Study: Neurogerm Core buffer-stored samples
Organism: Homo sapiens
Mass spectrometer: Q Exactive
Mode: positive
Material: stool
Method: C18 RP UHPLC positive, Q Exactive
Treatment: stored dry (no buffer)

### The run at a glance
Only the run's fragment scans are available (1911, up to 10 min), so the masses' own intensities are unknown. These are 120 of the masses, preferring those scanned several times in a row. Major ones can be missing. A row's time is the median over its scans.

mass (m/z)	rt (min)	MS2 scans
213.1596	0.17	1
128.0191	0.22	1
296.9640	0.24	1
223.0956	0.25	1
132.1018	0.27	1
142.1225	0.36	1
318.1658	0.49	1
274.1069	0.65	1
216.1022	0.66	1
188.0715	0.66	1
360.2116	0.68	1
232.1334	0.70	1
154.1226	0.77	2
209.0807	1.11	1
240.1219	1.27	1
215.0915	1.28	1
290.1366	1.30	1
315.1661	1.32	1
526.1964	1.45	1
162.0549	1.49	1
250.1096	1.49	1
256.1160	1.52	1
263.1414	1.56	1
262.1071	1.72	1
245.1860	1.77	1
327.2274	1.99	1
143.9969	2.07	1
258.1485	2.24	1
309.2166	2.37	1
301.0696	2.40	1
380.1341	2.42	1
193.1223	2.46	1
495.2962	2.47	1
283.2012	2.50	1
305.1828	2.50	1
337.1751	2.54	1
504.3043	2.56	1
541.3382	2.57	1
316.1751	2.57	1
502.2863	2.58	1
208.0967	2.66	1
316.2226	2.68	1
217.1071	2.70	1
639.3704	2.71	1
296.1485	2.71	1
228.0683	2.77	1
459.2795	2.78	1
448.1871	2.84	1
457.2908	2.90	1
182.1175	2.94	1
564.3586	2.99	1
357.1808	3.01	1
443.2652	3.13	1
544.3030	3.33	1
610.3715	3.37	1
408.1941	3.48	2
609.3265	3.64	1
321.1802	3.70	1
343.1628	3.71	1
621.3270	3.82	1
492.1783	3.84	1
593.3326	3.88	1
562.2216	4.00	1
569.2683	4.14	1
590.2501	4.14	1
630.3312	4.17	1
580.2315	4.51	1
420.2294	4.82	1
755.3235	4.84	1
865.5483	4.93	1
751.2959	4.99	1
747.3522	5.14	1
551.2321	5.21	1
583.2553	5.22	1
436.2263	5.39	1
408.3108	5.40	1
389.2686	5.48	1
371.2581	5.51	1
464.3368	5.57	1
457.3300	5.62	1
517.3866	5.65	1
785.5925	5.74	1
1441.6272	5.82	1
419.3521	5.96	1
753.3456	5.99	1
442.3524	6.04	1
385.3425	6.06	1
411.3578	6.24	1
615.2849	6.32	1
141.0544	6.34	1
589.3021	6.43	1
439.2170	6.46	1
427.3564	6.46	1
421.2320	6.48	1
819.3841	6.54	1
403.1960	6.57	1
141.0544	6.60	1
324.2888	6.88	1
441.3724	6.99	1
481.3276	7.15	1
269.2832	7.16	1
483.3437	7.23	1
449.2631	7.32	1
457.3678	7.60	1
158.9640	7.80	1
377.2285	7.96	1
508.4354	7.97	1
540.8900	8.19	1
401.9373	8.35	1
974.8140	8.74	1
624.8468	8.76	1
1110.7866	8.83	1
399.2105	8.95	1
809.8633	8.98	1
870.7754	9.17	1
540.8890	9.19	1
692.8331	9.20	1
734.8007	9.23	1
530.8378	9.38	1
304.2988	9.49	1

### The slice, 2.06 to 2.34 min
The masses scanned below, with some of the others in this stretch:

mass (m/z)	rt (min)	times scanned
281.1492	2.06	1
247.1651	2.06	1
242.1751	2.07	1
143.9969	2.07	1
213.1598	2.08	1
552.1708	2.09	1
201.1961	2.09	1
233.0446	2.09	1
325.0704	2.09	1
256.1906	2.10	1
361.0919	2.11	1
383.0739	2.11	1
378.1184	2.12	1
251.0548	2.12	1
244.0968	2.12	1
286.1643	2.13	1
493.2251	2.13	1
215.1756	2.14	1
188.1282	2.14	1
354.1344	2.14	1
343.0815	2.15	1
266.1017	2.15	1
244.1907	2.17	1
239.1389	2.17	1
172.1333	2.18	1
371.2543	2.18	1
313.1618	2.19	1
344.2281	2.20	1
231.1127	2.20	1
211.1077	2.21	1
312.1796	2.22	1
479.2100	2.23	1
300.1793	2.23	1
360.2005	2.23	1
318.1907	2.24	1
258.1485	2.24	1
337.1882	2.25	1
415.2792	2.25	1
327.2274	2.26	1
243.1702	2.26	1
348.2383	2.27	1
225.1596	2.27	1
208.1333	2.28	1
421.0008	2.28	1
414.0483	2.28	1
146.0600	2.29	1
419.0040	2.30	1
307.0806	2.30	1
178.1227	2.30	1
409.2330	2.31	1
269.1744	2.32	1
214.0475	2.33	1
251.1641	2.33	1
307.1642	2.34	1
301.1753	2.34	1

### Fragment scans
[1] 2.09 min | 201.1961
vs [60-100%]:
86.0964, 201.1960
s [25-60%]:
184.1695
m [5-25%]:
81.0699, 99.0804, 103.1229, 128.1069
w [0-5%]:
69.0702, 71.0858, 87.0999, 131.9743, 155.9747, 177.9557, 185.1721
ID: [M+H]+ of C11H24N2O; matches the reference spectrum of C(CCN)CCNC(=O)CCCCC.
Peak assignments:
201.1960 = C11H25N2O+ precursor
184.1695 = C11H22NO+ loss of NH3
128.1069 = C7H14NO+ (*CNC(=O)CCCCC)
103.1229 = C5H15N2+ (*NCCCCCN)
99.0804 = C6H11O+ (*C(=O)CCCCC)
86.0964 = C5H12N+ (*CCCCCN)
81.0699 = C6H9+
71.0858 = C5H11+ (*CCCCC)
69.0702 = C5H9+

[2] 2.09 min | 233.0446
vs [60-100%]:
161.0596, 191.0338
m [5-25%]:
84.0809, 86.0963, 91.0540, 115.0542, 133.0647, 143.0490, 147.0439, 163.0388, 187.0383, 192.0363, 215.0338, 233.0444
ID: Level 4: C12H9O5+.
Peak assignments:
233.0444 = C12H9O5+ precursor
215.0338 = C12H7O4+ loss of H2O
191.0338 = C10H7O4+ loss of C2H2O
187.0383 = C11H7O3+ loss of CH2O2
163.0388 = C9H7O3+ loss of C3H2O2
161.0596 = C10H9O2+ loss of C2O3
147.0439 = C9H7O2+ loss of C3H2O3
143.0490 = C10H7O+ loss of C2H2O4
133.0647 = C9H9O+ loss of C3O4
115.0542 = C9H7+

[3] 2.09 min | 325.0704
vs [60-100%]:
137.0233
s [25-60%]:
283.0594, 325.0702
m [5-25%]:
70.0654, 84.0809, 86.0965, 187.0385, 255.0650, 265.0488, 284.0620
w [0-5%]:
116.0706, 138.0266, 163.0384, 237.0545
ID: Formula candidates: C10H17N2O8S+, score 0.26. Precursor loses C2H2O to 283.0594, C2H4O2 to 265.0488. Fragments with one fitting formula: 86.0965 C5H12N+, 84.0809 C5H10N+, 70.0654 C4H8N+.

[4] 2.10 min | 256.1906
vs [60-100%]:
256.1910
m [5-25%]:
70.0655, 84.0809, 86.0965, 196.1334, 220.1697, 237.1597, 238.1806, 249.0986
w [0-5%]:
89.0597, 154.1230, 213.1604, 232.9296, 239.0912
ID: Ion C14H26NO3+, likely [M+H]+ of C14H25NO3; structure open.
Peak assignments:
256.1910 = C14H26NO3+ precursor
238.1806 = C14H24NO2+ loss of H2O
220.1697 = C14H22NO+ loss of 2 H2O
196.1334 = C11H18NO2+ loss of C3H8O
154.1230 = C9H16NO+
86.0965 = C5H12N+
84.0809 = C5H10N+
70.0655 = C4H8N+

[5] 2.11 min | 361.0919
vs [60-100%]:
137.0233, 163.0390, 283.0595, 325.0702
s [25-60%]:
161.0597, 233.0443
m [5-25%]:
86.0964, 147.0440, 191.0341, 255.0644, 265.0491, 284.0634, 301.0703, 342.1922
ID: Ion formula C18H17O8+; adduct and structure open.
Peak assignments:
325.0702 = C18H13O6+ loss of 2 H2O
301.0703 = C16H13O6+ loss of C2H4O2
283.0595 = C16H11O5+ loss of C2H6O3
265.0491 = C16H9O4+
255.0644 = C15H11O4+
233.0443 = C12H9O5+
191.0341 = C10H7O4+
163.0390 = C9H7O3+
161.0597 = C10H9O2+
147.0440 = C9H7O2+
137.0233 = C7H5O3+

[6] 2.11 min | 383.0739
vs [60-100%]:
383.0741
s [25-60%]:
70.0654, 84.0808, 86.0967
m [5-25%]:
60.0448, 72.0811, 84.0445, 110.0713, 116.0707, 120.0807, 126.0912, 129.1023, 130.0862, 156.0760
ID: Fragments with one fitting formula: 156.0760 C6H10N3O2+, 130.0862 C6H12NO2+, 129.1023 C6H13N2O+, 120.0807 C8H10N+, 116.0707 C5H10NO2+, 110.0713 C5H8N3+, 86.0967 C5H12N+, 84.0808 C5H10N+, 84.0445 C4H6NO+, 72.0811 C4H10N+, 70.0654 C4H8N+, 60.0448 C2H6NO+.

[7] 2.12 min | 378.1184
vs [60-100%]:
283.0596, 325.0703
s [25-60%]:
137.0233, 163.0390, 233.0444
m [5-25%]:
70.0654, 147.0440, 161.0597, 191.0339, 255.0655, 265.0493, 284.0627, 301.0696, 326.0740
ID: Ion C18H20NO8+, likely [M+NH4]+ of C18H16O8; structure open.
Chance of each structure for C18H16O8 [M+NH4]+:
O=C(O)C1C(c2ccc(O)c(O)c2)C(C(=O)O)C1c1ccc(O)c(O)c1: 0.06
O=C(O)CC(C(=Cc1ccc(O)c(O)c1)C(=O)O)c1ccc(O)c(O)c1 (in silico): 0.05
something else: 0.89
Peak assignments:
325.0703 = C18H13O6+ loss of 2 H2O + NH3
301.0696 = C16H13O6+ loss of C2H7NO2
283.0596 = C16H11O5+
265.0493 = C16H9O4+
255.0655 = C15H11O4+
233.0444 = C12H9O5+
191.0339 = C10H7O4+
163.0390 = C9H7O3+
161.0597 = C10H9O2+
147.0440 = C9H7O2+
137.0233 = C7H5O3+

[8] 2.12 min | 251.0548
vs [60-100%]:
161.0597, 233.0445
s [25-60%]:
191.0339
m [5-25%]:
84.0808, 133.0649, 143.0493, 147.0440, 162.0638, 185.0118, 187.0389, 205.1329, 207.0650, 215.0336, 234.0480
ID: Ion C12H11O6+, likely [M+H]+ of C12H10O6; structure open.
Peak assignments:
233.0445 = C12H9O5+ loss of H2O
215.0336 = C12H7O4+ loss of 2 H2O
207.0650 = C11H11O4+ loss of CO2
191.0339 = C10H7O4+ loss of C2H4O2
187.0389 = C11H7O3+ loss of CH2O2 + H2O
161.0597 = C10H9O2+ loss of C2H2O4
147.0440 = C9H7O2+
143.0493 = C10H7O+
133.0649 = C9H9O+

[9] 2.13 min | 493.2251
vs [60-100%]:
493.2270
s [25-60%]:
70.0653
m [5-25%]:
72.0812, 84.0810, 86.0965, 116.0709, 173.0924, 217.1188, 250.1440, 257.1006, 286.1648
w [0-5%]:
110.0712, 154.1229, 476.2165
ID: Fragments with one fitting formula: 154.1229 C9H16NO+, 116.0709 C5H10NO2+, 110.0712 C5H8N3+, 86.0965 C5H12N+, 84.0810 C5H10N+, 72.0812 C4H10N+, 70.0653 C4H8N+.

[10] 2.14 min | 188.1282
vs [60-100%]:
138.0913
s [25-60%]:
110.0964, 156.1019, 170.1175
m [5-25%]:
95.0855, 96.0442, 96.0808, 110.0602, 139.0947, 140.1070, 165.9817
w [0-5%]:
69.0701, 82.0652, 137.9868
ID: Ion C9H18NO3+, likely [M+H]+ of C9H17NO3; structure open.
Peak assignments:
170.1175 = C9H16NO2+ loss of H2O
156.1019 = C8H14NO2+ loss of CH4O
140.1070 = C8H14NO+ loss of CH4O2
138.0913 = C8H12NO+
110.0964 = C7H12N+ loss of C2H6O3
110.0602 = C6H8NO+
96.0808 = C6H10N+ loss of C3H8O3
96.0442 = C5H6NO+
95.0855 = C7H11+ loss of C2H7NO3
82.0652 = C5H8N+
69.0701 = C5H9+

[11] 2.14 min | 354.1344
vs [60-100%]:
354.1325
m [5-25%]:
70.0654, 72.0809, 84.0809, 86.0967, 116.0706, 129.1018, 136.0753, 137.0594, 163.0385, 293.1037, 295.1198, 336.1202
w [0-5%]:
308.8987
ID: Fragments with one fitting formula: 116.0706 C5H10NO2+, 86.0967 C5H12N+, 84.0809 C5H10N+, 72.0809 C4H10N+, 70.0654 C4H8N+.

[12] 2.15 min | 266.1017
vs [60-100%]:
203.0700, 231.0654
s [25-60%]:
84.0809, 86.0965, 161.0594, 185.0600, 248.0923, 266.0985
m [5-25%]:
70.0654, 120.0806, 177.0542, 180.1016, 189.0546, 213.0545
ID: Ion formula C13H16NO5+; adduct and structure open.
Peak assignments:
248.0923 = C13H14NO4+ loss of H2O
231.0654 = C13H11O4+ loss of H2O + NH3
213.0545 = C13H9O3+ loss of 2 H2O + NH3
203.0700 = C12H11O3+ loss of CH5NO2
189.0546 = C11H9O3+ loss of C2H7NO2
185.0600 = C12H9O2+
180.1016 = C10H14NO2+ loss of C3H2O3
177.0542 = C10H9O3+ loss of C3H7NO2
161.0594 = C10H9O2+
120.0806 = C8H10N+
86.0965 = C5H12N+
84.0809 = C5H10N+
70.0654 = C4H8N+

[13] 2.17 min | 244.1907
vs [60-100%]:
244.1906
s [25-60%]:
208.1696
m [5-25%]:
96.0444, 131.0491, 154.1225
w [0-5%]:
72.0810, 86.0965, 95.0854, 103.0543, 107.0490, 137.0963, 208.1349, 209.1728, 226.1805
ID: Ion C13H26NO3+, likely [M+H]+ of C13H25NO3; structure open.
Chance of each structure for C13H25NO3 [M+H]+:
CCC(O)CNCC1(CC(=O)O)CCCCC1 (in silico): 0.10
something else: 0.90
Peak assignments:
244.1906 = C13H26NO3+ precursor
226.1805 = C13H24NO2+ loss of H2O
208.1696 = C13H22NO+ loss of 2 H2O
154.1225 = C9H16NO+ loss of C4H10O2
107.0490 = C7H7O+
103.0543 = C8H7+
96.0444 = C5H6NO+
95.0854 = C7H11+
86.0965 = C5H12N+
72.0810 = C4H10N+

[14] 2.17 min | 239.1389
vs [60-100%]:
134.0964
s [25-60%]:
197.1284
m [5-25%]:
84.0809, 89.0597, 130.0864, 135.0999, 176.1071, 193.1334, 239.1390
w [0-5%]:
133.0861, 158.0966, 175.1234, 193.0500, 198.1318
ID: Ion C12H19N2O3+, likely [M+H]+ of C12H18N2O3; structure open.
Chance of each structure for C12H18N2O3 [M+H]+:
CC(=O)NC(CCCCn1cccc1)C(=O)O (in silico): 0.13
CC(=O)c1cccn1CCCCC(N)C(=O)O (in silico): 0.06
something else: 0.81
Peak assignments:
239.1390 = C12H19N2O3+ precursor
197.1284 = C10H17N2O2+ loss of C2H2O
193.1334 = C11H17N2O+ loss of CH2O2
176.1071 = C11H14NO+ loss of CH5NO2
158.0966 = C11H12N+
134.0964 = C9H12N+
130.0864 = C6H12NO2+
84.0809 = C5H10N+

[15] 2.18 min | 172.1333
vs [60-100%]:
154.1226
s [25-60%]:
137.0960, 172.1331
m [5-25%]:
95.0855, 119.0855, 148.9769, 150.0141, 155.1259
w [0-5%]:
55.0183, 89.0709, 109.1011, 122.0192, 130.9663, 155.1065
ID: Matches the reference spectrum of gabapentin. Formula C9H17NO2, ion [M+H]+, structure NCC1(CC(=O)O)CCCCC1.
Peak assignments:
172.1331 = C9H18NO2+ precursor
155.1065 = C9H15O2+ loss of NH3
154.1226 = C9H16NO+ loss of H2O
137.0960 = C9H13O+ loss of H2O + NH3
119.0855 = C9H11+ loss of 2 H2O + NH3
109.1011 = C8H13+ loss of CH5NO2
95.0855 = C7H11+ loss of C2H7NO2
55.0183 = C3H3O+

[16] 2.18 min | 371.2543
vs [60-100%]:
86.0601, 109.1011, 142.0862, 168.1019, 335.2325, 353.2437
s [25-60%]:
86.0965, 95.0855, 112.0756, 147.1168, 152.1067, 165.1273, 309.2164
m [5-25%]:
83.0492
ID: Best ion formula, uncertain: C19H35N2O5+.
Peak assignments:
353.2437 = C19H33N2O4+ loss of H2O
335.2325 = C19H31N2O3+ loss of 2 H2O
309.2164 = C17H29N2O3+ loss of C2H6O2
168.1019 = C9H14NO2+
165.1273 = C11H17O+
152.1067 = C9H14NO+
147.1168 = C11H15+
142.0862 = C7H12NO2+
112.0756 = C6H10NO+
109.1011 = C8H13+
95.0855 = C7H11+
86.0965 = C5H12N+
86.0601 = C4H8NO+
83.0492 = C5H7O+

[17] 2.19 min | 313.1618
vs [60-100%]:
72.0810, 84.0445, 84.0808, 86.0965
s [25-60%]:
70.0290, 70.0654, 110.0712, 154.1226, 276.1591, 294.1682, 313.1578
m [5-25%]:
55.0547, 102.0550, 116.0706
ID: Formula candidates: C12H21N6O4+, score 0.09. Fragments with one fitting formula: 154.1226 C9H16NO+, 116.0706 C5H10NO2+, 110.0712 C5H8N3+, 102.0550 C4H8NO2+, 86.0965 C5H12N+, 84.0808 C5H10N+, 84.0445 C4H6NO+, 72.0810 C4H10N+, 70.0654 C4H8N+, 70.0290 C3H4NO+, 55.0547 C4H7+.

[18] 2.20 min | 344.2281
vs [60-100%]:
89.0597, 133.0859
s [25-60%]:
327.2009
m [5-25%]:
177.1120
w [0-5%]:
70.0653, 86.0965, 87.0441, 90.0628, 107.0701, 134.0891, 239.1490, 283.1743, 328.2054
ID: Best structure, with high confidence: heptaethylene glycol, OCCOCCOCCOCCOCCOCCOCCO (C14H30O8, [M+NH4]+).
Chance of each structure for C14H30O8 [M+NH4]+:
heptaethylene glycol, OCCOCCOCCOCCOCCOCCOCCO: 0.96
something else: 0.04
Peak assignments:
327.2009 = C14H31O8+ loss of NH3
177.1120 = C8H17O4+ (*CCOCCOCCOCCO)
133.0859 = C6H13O3+ (*CCOCCOCCO)
89.0597 = C4H9O2+ (*CCOCCO)

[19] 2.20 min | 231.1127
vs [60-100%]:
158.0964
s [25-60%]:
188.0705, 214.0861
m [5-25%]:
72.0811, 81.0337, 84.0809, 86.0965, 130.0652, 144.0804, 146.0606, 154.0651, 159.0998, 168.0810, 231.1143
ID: [M+H]+ of Tetrahydroharman-3-carboxylic acid (C13H14N2O2); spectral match. CC1NC(C(=O)O)Cc2c1[nH]c1ccccc21.
Peak assignments:
231.1143 = C13H15N2O2+ precursor
214.0861 = C13H12NO2+ loss of NH3
188.0705 = C11H10NO2+ loss of C2H5N
168.0810 = C12H10N+ loss of CH5NO2
158.0964 = C11H12N+ loss of C2H3NO2
154.0651 = C11H8N+ loss of C2H7NO2
146.0606 = C9H8NO+ loss of C4H7NO
144.0804 = C10H10N+ loss of C3H5NO2
130.0652 = C9H8N+ indolylmethyl (quinolinium)

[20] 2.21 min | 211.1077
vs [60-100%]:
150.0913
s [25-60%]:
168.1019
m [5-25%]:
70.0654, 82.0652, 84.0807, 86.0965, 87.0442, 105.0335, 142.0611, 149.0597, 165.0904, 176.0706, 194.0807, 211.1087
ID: Ion C10H15N2O3+, likely [M+H]+ of C10H14N2O3; structure open.
Peak assignments:
211.1087 = C10H15N2O3+ precursor
194.0807 = C10H12NO3+ loss of NH3
176.0706 = C10H10NO2+ loss of H2O + NH3
168.1019 = C9H14NO2+ loss of HNCO
150.0913 = C9H12NO+ loss of CH3NO2
149.0597 = C9H9O2+ loss of CH6N2O
105.0335 = C7H5O+
87.0442 = C4H7O2+
86.0965 = C5H12N+
84.0807 = C5H10N+
82.0652 = C5H8N+
70.0654 = C4H8N+

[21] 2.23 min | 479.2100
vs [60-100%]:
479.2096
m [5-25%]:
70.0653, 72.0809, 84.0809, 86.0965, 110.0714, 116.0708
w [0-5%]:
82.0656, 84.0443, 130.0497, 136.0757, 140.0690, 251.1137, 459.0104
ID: Best ion formula, uncertain: C20H32N4NaO8+. Another ion of the same compound would help confirm this.
Peak assignments:
479.2096 = C20H32N4NaO8+ precursor
136.0757 = C8H10NO+
130.0497 = C5H8NO3+
116.0708 = C5H10NO2+
110.0714 = C5H8N3+
86.0965 = C5H12N+
84.0809 = C5H10N+
84.0443 = C4H6NO+
82.0656 = C5H8N+
72.0809 = C4H10N+
70.0653 = C4H8N+

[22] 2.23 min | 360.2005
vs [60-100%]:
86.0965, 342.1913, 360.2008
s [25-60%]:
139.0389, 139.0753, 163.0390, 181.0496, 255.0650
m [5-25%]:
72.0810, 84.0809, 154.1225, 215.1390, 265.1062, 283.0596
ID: Precursor loses H2O to 342.1913. Fragments with one fitting formula: 139.0389 C7H7O3+, 86.0965 C5H12N+, 84.0809 C5H10N+, 72.0810 C4H10N+.

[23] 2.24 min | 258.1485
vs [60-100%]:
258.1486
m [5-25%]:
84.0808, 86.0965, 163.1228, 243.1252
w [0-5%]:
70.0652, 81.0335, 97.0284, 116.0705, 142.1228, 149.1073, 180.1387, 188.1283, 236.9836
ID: Fragments with one fitting formula: 163.1228 C10H15N2+, 149.1073 C9H13N2+, 142.1228 C8H16NO+, 97.0284 C5H5O2+, 86.0965 C5H12N+, 84.0808 C5H10N+, 81.0335 C5H5O+, 70.0652 C4H8N+.

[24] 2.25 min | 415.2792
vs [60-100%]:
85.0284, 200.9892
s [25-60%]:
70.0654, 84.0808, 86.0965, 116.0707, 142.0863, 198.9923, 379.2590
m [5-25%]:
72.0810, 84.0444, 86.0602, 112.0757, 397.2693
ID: Best ion formula, uncertain: C21H39N2O6+.
Peak assignments:
397.2693 = C21H37N2O5+ loss of H2O
379.2590 = C21H35N2O4+ loss of 2 H2O
142.0863 = C7H12NO2+
116.0707 = C5H10NO2+
112.0757 = C6H10NO+
86.0965 = C5H12N+
86.0602 = C4H8NO+
85.0284 = C4H5O2+
84.0808 = C5H10N+
84.0444 = C4H6NO+
72.0810 = C4H10N+
70.0654 = C4H8N+

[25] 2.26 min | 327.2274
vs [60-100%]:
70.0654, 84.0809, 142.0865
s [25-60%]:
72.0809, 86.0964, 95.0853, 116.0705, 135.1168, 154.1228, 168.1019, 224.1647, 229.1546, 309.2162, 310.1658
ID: Best ion formula, uncertain: C17H31N2O4+.
Peak assignments:
309.2162 = C17H29N2O3+ loss of H2O
229.1546 = C11H21N2O3+ loss of C6H10O
224.1647 = C13H22NO2+
168.1019 = C9H14NO2+
154.1228 = C9H16NO+
142.0865 = C7H12NO2+
135.1168 = C10H15+
116.0705 = C5H10NO2+
95.0853 = C7H11+
86.0964 = C5H12N+
84.0809 = C5H10N+
72.0809 = C4H10N+
70.0654 = C4H8N+

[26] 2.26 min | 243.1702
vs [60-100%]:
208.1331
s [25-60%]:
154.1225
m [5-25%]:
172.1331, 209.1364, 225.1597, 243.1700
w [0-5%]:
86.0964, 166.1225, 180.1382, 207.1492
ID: Ion C12H23N2O3+, likely [M+H]+ of C12H22N2O3; structure open.
Chance of each structure for C12H22N2O3 [M+H]+:
CC(N)C(=O)NCC1(CC(=O)O)CCCCC1: 0.19
2-[1-[(3-aminopropanoylamino)methyl]cyclohexyl]acetic acid, NCCC(=O)NCC1(CC(=O)O)CCCCC1: 0.15
something else: 0.66
Peak assignments:
243.1700 = C12H23N2O3+ precursor
225.1597 = C12H21N2O2+ loss of H2O
208.1331 = C12H18NO2+ loss of H2O + NH3
172.1331 = C9H18NO2+ loss of C3H5NO
154.1225 = C9H16NO+ loss of C3H7NO2

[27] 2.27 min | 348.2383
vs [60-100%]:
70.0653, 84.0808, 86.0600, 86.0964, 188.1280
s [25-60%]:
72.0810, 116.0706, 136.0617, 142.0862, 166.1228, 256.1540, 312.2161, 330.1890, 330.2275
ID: Formula candidates: C17H34NO6+, score 0.81. Top candidate: [M+H]+ of C17H33NO6. Assuming C17H34NO6+: assigned product ions: 330.2275 C17H32NO5+, 312.2161 C17H30NO4+, 188.1280 C9H18NO3+, 166.1228 C10H16NO+, 142.0862 C7H12NO2+, 116.0706 C5H10NO2+, 86.0964 C5H12N+, 86.0600 C4H8NO+, 84.0808 C5H10N+, 72.0810 C4H10N+, 70.0653 C4H8N+. Precursor loses H2O to 330.2275.

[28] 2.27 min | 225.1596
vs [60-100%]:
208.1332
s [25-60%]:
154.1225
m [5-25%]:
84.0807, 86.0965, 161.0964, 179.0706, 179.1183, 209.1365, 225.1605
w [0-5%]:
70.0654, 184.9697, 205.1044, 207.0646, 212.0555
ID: Elutes with scan 26, and together they fit one molecule, C12H22N2O3, as [M+H]+ there and [M+H-H2O]+ here. That would make the ion C12H21N2O2+.
Peak assignments:
225.1605 = C12H21N2O2+ precursor
208.1332 = C12H18NO2+ loss of NH3
179.1183 = C10H15N2O+ loss of C2H6O
161.0964 = C11H13O+
154.1225 = C9H16NO+ loss of C3H5NO
86.0965 = C5H12N+
84.0807 = C5H10N+

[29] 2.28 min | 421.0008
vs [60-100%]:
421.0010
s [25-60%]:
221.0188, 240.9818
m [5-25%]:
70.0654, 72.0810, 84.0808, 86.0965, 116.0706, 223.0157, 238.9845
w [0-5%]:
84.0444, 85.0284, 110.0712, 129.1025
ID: Fragments with one fitting formula: 129.1025 C6H13N2O+, 116.0706 C5H10NO2+, 110.0712 C5H8N3+, 86.0965 C5H12N+, 85.0284 C4H5O2+, 84.0808 C5H10N+, 84.0444 C4H6NO+, 72.0810 C4H10N+, 70.0654 C4H8N+.

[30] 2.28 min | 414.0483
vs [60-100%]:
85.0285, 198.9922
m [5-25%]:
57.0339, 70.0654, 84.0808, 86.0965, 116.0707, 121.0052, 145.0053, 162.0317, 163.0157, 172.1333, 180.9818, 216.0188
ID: Ion formula C12H23Cl3NO8+; adduct and structure open.
Peak assignments:
216.0188 = C6H12Cl2NO3+
198.9922 = C6H9Cl2O3+
180.9818 = C6H7Cl2O2+
172.1333 = C9H18NO2+
163.0157 = C6H8ClO3+
162.0317 = C6H9ClNO2+
145.0053 = C6H6ClO2+
121.0052 = C4H6ClO2+
85.0285 = C4H5O2+
57.0339 = C3H5O+

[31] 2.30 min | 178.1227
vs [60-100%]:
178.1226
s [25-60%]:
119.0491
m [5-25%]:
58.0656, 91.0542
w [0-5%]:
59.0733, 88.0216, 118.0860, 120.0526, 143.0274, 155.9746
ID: Ion formula C11H16NO+; adduct and structure open. Class: Benzene and substituted derivatives.
Chance of each structure for C11H16NO [M]+:
(3-formylphenyl)methyl-trimethylazanium, C[N+](C)(C)Cc1cccc(C=O)c1: 0.18
(2-formylphenyl)methyl-trimethylazanium, C[N+](C)(C)Cc1ccccc1C=O: 0.18
trimethyl(phenacyl)azanium, C[N+](C)(C)CC(=O)c1ccccc1: 0.16
(4-formylphenyl)methyl-trimethylazanium, C[N+](C)(C)Cc1ccc(C=O)cc1: 0.04
something else: 0.44
Peak assignments:
178.1226 = C11H16NO+ precursor
119.0491 = C8H7O+ loss of C3H9N
91.0542 = C7H7+ loss of C4H9NO
58.0656 = C3H8N+

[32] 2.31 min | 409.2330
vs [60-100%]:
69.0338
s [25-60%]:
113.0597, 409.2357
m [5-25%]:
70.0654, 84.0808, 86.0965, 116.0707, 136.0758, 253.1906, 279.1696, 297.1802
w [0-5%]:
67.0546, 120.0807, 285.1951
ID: Best ion formula, uncertain: C21H33N2O6+.
Peak assignments:
409.2357 = C21H33N2O6+ precursor
297.1802 = C15H25N2O4+
285.1951 = C18H25N2O+
279.1696 = C15H23N2O3+
253.1906 = C14H25N2O2+
136.0758 = C8H10NO+
120.0807 = C8H10N+
116.0707 = C5H10NO2+
113.0597 = C6H9O2+
86.0965 = C5H12N+
84.0808 = C5H10N+
70.0654 = C4H8N+
69.0338 = C4H5O+
67.0546 = C5H7+

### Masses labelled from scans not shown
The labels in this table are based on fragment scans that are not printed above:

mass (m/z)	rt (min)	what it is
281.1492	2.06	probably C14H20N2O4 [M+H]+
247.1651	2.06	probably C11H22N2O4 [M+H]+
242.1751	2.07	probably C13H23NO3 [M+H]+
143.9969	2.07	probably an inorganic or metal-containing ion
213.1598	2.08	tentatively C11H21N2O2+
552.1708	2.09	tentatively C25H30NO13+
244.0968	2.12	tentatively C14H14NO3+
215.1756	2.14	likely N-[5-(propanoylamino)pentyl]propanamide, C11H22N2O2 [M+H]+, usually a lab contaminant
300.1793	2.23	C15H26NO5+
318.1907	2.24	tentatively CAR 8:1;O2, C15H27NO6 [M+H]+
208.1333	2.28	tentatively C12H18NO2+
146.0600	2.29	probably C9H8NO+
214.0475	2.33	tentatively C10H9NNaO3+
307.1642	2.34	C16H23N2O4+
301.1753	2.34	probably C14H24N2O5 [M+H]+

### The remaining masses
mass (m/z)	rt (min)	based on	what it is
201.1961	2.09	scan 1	putatively CCCCCC(=O)NCCCCCN, C11H24N2O [M+H]+
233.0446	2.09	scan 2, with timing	probably [M+H-H2O]+ of the molecule that gives 251.0548 (C12H10O6)
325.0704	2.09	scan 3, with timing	probably [M+H-2H2O]+ of the molecule that gives 378.1184 (C18H16O8)
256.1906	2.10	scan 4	probably C14H25NO3 [M+H]+
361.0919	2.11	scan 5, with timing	probably [M+H]+ of the molecule that gives 378.1184 (C18H16O8)
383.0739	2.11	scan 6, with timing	probably [M+Na]+ of the molecule that gives 378.1184 (C18H16O8)
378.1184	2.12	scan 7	probably C18H16O8 [M+NH4]+
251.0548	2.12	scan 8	probably C12H10O6 [M+H]+
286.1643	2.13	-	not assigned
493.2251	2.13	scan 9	not assigned
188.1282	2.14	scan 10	probably C9H17NO3 [M+H]+
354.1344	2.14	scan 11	not assigned
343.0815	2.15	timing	probably [M+H-H2O]+ of the molecule that gives 378.1184 (C18H16O8)
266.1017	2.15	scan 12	C13H16NO5+
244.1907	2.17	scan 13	probably C13H25NO3 [M+H]+
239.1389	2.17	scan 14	probably C12H18N2O3 [M+H]+
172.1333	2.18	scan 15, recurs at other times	putatively gabapentin, C9H17NO2 [M+H]+ (perhaps background, or a peak's tail)
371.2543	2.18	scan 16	tentatively C19H35N2O5+
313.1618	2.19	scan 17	not assigned
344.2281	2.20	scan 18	heptaethylene glycol, C14H30O8 [M+NH4]+, usually a lab contaminant
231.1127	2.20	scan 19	putatively Tetrahydroharman-3-carboxylic acid, C13H14N2O2 [M+H]+
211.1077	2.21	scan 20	probably C10H14N2O3 [M+H]+
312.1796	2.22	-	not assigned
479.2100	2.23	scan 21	tentatively C20H32N4NaO8+
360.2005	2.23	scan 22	not assigned
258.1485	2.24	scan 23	not assigned
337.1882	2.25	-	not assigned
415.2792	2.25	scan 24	tentatively C21H39N2O6+
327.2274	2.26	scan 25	tentatively C17H31N2O4+
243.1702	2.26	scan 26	probably C12H22N2O3 [M+H]+
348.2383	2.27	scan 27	not assigned
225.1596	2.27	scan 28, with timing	probably [M+H-H2O]+ of the molecule that gives 243.1702 (C12H22N2O3)
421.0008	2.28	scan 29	not assigned
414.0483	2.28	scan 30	C12H23Cl3NO8+
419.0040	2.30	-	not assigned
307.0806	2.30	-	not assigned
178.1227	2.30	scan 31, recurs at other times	C11H16NO+ (perhaps background, or a peak's tail)
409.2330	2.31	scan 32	tentatively C21H33N2O6+
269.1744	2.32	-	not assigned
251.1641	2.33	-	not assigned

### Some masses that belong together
- At 2.12 min, 5 masses probably come from one molecule, C18H16O8: 378.1184 [M+NH4]+, 361.0919 [M+H]+, 383.0739 [M+Na]+, 343.0815 [M+H-H2O]+ and 325.0704 [M+H-2H2O]+.
- At 2.12 min, 2 masses probably come from one molecule, C12H10O6: 251.0548 [M+H]+ and 233.0446 [M+H-H2O]+.
- At 2.26 min, 2 masses probably come from one molecule, C12H22N2O3: 243.1702 [M+H]+ and 225.1596 [M+H-H2O]+.